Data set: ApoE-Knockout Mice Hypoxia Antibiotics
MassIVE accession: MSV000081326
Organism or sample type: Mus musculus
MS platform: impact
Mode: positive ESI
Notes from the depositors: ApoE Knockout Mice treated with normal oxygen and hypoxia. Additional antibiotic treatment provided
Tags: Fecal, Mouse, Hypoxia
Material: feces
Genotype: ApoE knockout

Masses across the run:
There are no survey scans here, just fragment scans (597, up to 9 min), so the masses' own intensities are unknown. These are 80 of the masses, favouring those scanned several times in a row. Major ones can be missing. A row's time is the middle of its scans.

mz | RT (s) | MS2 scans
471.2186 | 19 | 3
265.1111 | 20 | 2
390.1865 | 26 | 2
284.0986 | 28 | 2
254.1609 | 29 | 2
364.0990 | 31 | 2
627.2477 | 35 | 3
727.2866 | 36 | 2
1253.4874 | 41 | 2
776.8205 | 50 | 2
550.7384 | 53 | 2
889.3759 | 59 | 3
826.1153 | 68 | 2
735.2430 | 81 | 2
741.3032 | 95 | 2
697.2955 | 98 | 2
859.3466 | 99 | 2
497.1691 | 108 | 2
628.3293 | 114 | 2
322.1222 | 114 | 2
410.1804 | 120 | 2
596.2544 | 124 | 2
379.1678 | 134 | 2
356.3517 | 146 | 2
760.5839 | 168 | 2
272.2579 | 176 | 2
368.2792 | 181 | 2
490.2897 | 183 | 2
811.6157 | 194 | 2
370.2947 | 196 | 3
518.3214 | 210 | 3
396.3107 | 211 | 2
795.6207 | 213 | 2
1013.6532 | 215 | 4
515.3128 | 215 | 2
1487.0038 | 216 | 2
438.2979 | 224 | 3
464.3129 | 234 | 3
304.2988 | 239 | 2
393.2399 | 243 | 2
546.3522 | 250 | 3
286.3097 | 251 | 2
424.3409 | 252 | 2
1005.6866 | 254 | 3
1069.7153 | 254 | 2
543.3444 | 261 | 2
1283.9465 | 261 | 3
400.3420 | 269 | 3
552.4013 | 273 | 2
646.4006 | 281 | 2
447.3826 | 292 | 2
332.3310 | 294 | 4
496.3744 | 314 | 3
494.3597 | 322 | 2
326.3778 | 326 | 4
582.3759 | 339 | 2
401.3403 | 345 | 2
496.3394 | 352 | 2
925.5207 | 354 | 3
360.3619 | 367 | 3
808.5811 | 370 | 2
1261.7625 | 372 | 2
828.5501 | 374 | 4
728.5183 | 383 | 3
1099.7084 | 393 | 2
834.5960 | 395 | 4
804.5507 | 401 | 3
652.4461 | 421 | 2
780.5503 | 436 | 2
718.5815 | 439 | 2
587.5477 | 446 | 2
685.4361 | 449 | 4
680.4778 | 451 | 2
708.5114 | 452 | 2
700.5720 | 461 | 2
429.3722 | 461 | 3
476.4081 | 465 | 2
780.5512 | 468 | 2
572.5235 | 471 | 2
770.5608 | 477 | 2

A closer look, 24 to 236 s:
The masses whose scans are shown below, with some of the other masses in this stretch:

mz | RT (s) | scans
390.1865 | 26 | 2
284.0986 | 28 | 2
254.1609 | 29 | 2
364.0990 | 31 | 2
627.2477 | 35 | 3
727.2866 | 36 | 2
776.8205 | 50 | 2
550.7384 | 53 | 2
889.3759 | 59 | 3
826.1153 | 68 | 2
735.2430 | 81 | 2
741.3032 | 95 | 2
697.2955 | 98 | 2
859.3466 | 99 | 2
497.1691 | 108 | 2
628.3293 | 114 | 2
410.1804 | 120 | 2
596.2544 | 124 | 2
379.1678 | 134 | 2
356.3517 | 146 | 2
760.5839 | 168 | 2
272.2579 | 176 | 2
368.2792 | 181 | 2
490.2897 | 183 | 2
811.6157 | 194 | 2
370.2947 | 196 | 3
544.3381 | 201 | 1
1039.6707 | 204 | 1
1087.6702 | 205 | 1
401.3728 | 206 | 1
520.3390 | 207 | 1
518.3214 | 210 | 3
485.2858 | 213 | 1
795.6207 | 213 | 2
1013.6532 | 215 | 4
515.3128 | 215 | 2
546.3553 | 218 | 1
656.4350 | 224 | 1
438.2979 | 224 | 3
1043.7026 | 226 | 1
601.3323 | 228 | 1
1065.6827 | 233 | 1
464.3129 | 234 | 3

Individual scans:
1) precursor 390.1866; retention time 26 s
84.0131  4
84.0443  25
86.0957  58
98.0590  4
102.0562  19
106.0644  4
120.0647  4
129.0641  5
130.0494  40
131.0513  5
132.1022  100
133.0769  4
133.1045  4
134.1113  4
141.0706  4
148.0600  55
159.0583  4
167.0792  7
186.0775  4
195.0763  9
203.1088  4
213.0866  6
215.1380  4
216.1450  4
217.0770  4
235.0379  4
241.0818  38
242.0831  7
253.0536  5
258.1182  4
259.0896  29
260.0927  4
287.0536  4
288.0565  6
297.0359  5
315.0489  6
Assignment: [M+H]+ of C16H27N3O8; a weak lead is Glu-Glu-Ile, CCC(C)C(NC(=O)C(CCC(=O)O)NC(=O)C(N)CCC(=O)O)C(=O)O or something close to it. (p = 0.50).
Annotated peaks: 84.0443 C4H6NO+ | 86.0957 C5H12N+ | 130.0494 C5H8NO3+ | 132.1022 C6H14NO2+ | 148.0600 C5H10NO4+ | 195.0763 C9H11N2O3+ (loss of C7H17NO5) | 213.0866 C9H13N2O4+ (loss of C7H15NO4) | 241.0818 C10H13N2O5+ (loss of C6H15NO3)
Structure candidates for C16H27N3O8 [M+H]+, most likely first: 0.13 Glu-Glu-Ile, CCC(C)C(NC(=O)C(CCC(=O)O)NC(=O)C(N)CCC(=O)O)C(=O)O | 0.09 Glu-Glu-Leu, CC(C)CC(NC(=O)C(CCC(=O)O)NC(=O)C(N)CCC(=O)O)C(=O)O | 0.78 none of these

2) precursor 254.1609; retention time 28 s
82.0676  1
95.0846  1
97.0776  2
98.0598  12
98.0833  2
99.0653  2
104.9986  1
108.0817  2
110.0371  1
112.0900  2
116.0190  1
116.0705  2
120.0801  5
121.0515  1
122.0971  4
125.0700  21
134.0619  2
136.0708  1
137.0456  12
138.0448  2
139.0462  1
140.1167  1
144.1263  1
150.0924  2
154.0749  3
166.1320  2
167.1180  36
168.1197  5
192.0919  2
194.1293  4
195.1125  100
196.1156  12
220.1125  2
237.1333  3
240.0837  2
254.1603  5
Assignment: [M+H]+ of C11H19N5O2; a weak lead is Verpacamide A, NC(N)=NCCCC1NC(=O)C2CCCN2C1=O or something close to it. (p = 0.65). Likely class: Carboxylic acids and derivatives.
Annotated peaks: 98.0598 C5H8NO+ (loss of C6H12N4O) | 120.0801 C8H10N+ (loss of C3H10N4O2) | 125.0700 C6H9N2O+ (loss of C5H11N3O) | 137.0456 C5H5N4O+ (loss of C6H15NO) | 167.1180 C9H15N2O+ (loss of C2H5N3O) | 195.1125 C10H15N2O2+ (loss of CH5N3) | 254.1603 C11H20N5O2+ precursor

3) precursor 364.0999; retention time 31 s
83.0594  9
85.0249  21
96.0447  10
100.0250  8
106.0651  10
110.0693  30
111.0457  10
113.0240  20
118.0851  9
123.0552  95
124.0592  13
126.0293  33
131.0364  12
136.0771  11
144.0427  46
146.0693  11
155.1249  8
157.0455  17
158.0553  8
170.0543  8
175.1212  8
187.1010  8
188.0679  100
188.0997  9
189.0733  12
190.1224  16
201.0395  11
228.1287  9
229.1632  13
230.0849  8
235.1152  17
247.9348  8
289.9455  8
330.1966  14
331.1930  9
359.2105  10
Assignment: C12H18N3O10+; most likely C12H17N3O10 as [M+H]+. No structure assigned. (p = 0.91). Likely class: Organooxygen compounds. A better scan would help confirm this.
Annotated peaks: 83.0594 C4H7N2+ | 96.0447 C5H6NO+ | 106.0651 C7H8N+ | 113.0240 C5H5O3+ | 118.0851 C5H12NO2+ | 123.0552 C6H7N2O+ | 126.0293 C4H4N3O2+ | 131.0364 C8H5NO+• | 157.0455 C2H9N2O6+ | 158.0553 C5H8N3O3+ | 201.0395 C8H9O6+ (loss of C4H9N3O4)
Structure candidates for C12H17N3O10 [M+H]+, most likely first: 0.43 O=C(O)C1OC(OCCn2c([N+](=O)[O-])cnc2CO)C(O)C(O)C1O | 0.07 O=C(O)C1OC(OCc2ncc([N+](=O)[O-])n2CCO)C(O)C(O)C1O (in silico) | 0.50 none of these

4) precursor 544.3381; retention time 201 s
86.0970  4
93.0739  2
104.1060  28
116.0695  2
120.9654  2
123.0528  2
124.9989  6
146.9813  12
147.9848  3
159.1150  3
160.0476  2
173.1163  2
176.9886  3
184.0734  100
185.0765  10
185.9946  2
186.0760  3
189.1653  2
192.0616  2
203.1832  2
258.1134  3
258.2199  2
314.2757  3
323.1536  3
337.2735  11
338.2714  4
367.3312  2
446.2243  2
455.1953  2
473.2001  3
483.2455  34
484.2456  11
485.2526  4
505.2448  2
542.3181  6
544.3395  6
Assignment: Likely the lipid LPC 20:4 (C28H50NO7P, [M+H]+). (p = 0.71).
Annotated peaks: 86.0970 C5H12N+ | 104.1060 C5H14NO+ | 124.9989 C2H6O4P+ | 184.0734 C5H15NO4P+ | 337.2735 C21H37O3+ | 544.3395 C28H51NO7P+ precursor

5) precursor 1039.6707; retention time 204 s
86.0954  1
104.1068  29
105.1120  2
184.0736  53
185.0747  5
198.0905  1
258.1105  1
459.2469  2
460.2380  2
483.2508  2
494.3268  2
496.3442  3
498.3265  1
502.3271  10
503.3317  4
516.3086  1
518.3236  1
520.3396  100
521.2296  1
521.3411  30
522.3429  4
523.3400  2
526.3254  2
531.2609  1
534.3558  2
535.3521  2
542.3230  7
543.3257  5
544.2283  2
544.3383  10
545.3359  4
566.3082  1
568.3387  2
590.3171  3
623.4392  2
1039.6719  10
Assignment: Best ion formula, uncertain: C52H101N2O14P2+. Some main peaks are unassigned, so the spectrum may be mixed.

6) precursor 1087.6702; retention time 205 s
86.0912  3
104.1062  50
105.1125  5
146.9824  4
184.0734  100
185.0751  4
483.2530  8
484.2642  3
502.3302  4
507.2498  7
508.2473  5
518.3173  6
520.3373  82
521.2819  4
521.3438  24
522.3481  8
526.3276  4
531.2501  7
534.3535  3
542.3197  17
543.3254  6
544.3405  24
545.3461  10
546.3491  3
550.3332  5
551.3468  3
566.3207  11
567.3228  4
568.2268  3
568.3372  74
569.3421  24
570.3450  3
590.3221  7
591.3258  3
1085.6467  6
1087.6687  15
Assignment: Elutes with scan 4, and the two masses fit one molecule, C28H50NO7P, as [M+H]+ there and [2M+H]+ here. That would make the ion C56H101N2O14P2+.

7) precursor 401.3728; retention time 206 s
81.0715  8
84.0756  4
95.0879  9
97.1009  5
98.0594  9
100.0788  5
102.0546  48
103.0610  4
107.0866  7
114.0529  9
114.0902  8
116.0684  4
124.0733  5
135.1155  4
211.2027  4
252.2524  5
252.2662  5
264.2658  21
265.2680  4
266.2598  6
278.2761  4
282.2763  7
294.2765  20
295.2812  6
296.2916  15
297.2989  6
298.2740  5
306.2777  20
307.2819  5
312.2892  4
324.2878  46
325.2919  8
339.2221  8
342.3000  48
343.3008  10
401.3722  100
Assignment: Neutral losses: C3H9N to 342.3000. Fragments with one fitting formula: 102.0546 C4H8NO2+, 97.1009 C7H13+. Formula candidates: C23H49N2O3+, score 0.44. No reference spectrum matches.

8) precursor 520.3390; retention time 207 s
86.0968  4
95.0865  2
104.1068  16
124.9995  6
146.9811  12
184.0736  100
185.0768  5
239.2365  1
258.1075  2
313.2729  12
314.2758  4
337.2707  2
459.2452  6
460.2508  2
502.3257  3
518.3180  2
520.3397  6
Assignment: Tentatively the lipid LPC 18:2 (C26H50NO7P, [M+H]+). (p = 0.54).
Annotated peaks: 104.1068 C5H14NO+ | 124.9995 C2H6O4P+ | 184.0736 C5H15NO4P+ | 313.2729 C19H37O3+ | 520.3397 C26H51NO7P+ precursor

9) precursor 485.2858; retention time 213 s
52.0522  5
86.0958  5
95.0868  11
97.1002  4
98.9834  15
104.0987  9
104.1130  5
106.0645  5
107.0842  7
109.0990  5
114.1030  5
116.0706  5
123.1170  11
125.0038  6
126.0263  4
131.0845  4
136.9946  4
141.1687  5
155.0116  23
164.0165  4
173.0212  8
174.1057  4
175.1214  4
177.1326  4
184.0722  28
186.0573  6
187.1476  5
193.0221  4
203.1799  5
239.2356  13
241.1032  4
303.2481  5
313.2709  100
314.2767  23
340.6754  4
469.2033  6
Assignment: Ion formula C22H46O9P+; adduct and structure open.

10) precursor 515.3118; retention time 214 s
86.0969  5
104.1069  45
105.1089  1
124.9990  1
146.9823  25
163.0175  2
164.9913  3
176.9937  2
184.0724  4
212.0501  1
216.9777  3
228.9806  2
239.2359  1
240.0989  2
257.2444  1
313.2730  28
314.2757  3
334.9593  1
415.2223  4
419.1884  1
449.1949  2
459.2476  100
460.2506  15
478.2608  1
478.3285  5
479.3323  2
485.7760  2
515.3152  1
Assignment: Neutral losses: C4H8 to 459.2476. Fragments with one fitting formula: 104.1069 C5H14NO+, 86.0969 C5H12N+. No formula scored well. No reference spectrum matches.

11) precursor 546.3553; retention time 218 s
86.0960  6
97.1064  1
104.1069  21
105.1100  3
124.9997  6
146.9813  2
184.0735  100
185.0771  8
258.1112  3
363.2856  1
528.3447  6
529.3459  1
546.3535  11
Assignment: Likely the lipid LPC 20:3 (C28H52NO7P, [M+H]+). (p = 0.73).
Annotated peaks: 86.0960 C5H12N+ | 104.1069 C5H14NO+ | 124.9997 C2H6O4P+ | 184.0735 C5H15NO4P+ | 528.3447 C28H51NO6P+ (loss of H2O) | 546.3535 C28H53NO7P+ precursor

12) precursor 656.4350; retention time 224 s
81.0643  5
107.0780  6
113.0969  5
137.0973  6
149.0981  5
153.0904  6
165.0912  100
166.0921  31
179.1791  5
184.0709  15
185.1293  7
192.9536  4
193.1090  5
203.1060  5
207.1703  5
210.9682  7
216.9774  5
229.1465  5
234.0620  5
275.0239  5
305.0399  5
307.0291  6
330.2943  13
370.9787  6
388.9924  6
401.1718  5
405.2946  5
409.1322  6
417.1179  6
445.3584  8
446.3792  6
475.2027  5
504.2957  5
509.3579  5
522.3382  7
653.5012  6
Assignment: Best ion formula, uncertain: C35H62NO10+. (p = 0.54).
Annotated peaks: 153.0904 C9H13O2+ | 165.0912 C10H13O2+ | 179.1791 C13H23+ | 203.1060 C13H15O2+ | 446.3792 C32H48N+

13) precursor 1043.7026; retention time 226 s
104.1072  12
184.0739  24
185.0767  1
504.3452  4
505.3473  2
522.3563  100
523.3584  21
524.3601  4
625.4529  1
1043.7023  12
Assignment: Ion formula C52H105N2O14P2+; adduct and structure open. Some main peaks are unassigned, so the spectrum may be mixed.

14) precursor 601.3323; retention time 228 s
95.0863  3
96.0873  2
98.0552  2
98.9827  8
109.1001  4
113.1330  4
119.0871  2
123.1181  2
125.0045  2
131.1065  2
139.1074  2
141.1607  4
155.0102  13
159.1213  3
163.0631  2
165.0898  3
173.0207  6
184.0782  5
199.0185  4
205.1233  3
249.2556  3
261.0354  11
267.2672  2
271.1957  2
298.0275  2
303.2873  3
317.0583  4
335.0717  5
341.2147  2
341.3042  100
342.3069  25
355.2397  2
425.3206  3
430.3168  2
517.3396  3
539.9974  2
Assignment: Likely the lipid LPI 18:0 (C27H53O12P, [M+H]+). (p = 0.77).
Annotated peaks: 113.1330 C8H17+ | 155.0102 C3H8O5P+ | 173.0207 C3H10O6P+ | 261.0354 C6H14O9P+ | 335.0717 C9H20O11P+ | 341.3042 C21H41O3+

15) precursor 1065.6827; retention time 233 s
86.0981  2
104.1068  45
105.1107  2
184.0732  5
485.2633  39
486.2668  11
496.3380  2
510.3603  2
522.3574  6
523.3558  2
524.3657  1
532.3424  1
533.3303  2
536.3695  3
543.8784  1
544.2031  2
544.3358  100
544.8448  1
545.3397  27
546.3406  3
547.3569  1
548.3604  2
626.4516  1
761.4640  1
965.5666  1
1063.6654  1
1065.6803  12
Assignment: Ion formula C52H104N2NaO14P2+; adduct and structure open. Some main peaks are unassigned, so the spectrum may be mixed.

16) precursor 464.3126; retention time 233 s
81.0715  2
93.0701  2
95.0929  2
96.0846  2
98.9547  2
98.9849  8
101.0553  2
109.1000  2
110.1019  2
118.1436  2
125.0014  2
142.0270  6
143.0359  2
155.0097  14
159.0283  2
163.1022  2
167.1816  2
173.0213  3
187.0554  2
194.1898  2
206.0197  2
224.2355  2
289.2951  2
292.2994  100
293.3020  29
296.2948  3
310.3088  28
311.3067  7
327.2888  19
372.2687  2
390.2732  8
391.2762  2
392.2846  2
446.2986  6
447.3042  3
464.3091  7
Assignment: Tentatively the lipid LPE O-18:2 (C23H46NO6P, [M+H]+). (p = 0.54).
Annotated peaks: 98.9849 H4O4P+ | 142.0270 C2H9NO4P+ | 155.0097 C3H8O5P+ | 292.2994 C20H38N+ (loss of C3H9O6P) | 310.3088 C20H40NO+ (loss of C3H7O5P) | 327.2888 C20H39O3+ (loss of C3H8NO3P) | 464.3091 C23H47NO6P+ precursor

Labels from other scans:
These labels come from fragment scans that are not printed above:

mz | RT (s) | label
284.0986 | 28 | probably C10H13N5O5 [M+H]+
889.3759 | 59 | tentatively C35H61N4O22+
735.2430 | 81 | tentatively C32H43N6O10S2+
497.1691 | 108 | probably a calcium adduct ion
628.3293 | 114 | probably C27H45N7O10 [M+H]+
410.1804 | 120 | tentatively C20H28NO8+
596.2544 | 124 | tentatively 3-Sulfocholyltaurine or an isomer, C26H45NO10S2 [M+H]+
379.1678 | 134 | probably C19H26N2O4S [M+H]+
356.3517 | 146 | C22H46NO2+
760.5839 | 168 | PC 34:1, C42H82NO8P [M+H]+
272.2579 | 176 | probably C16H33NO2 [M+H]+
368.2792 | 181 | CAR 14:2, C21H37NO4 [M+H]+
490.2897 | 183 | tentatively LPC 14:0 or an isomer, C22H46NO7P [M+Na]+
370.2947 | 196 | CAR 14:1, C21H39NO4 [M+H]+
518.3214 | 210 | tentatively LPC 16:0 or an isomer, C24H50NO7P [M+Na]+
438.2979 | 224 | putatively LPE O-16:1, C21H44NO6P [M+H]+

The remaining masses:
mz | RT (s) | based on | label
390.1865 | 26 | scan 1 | tentatively Glu-Glu-Ile or an isomer, C16H27N3O8 [M+H]+
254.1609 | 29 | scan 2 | tentatively Verpacamide A or an isomer, C11H19N5O2 [M+H]+
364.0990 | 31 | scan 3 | probably C12H17N3O10 [M+H]+
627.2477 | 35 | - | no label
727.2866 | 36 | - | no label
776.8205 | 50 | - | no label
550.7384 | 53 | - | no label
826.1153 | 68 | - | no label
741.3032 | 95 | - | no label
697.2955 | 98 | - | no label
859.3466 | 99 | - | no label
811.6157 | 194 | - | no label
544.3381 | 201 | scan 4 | likely LPC 20:4, C28H50NO7P [M+H]+
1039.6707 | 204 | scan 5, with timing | probably [2M+H]+ of the molecule that gives 520.3390 (tentatively LPC 18:2)
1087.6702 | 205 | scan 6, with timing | probably [2M+H]+ of the molecule that gives 544.3381 (likely LPC 20:4)
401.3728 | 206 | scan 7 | no label
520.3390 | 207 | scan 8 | tentatively LPC 18:2, C26H50NO7P [M+H]+
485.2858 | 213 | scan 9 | probably C22H46O9P+
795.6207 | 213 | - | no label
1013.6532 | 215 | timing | probably [2M+Na]+ of the molecule that gives 518.3214 (tentatively LPC 16:0 or an isomer)
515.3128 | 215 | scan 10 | no label
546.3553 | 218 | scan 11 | likely LPC 20:3, C28H52NO7P [M+H]+
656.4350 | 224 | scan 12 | tentatively C35H62NO10+
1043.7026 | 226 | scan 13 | probably C52H105N2O14P2+ (the spectrum may be mixed)
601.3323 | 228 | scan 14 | likely LPI 18:0, C27H53O12P [M+H]+
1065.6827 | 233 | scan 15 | probably C52H104N2NaO14P2+ (the spectrum may be mixed)
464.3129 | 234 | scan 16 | tentatively LPE O-18:2, C23H46NO6P [M+H]+

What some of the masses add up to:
- At 201 s, 2 masses probably come from one molecule, likely LPC 20:4 (C28H50NO7P): 544.3381 [M+H]+ and 1087.6702 [2M+H]+.
- At 207 s, 2 masses probably come from one molecule, tentatively LPC 18:2 (C26H50NO7P): 520.3390 [M+H]+ and 1039.6707 [2M+H]+.
- At 210 s, 2 masses probably come from one molecule, tentatively LPC 16:0 or an isomer (C24H50NO7P): 518.3214 [M+Na]+ and 1013.6532 [2M+Na]+.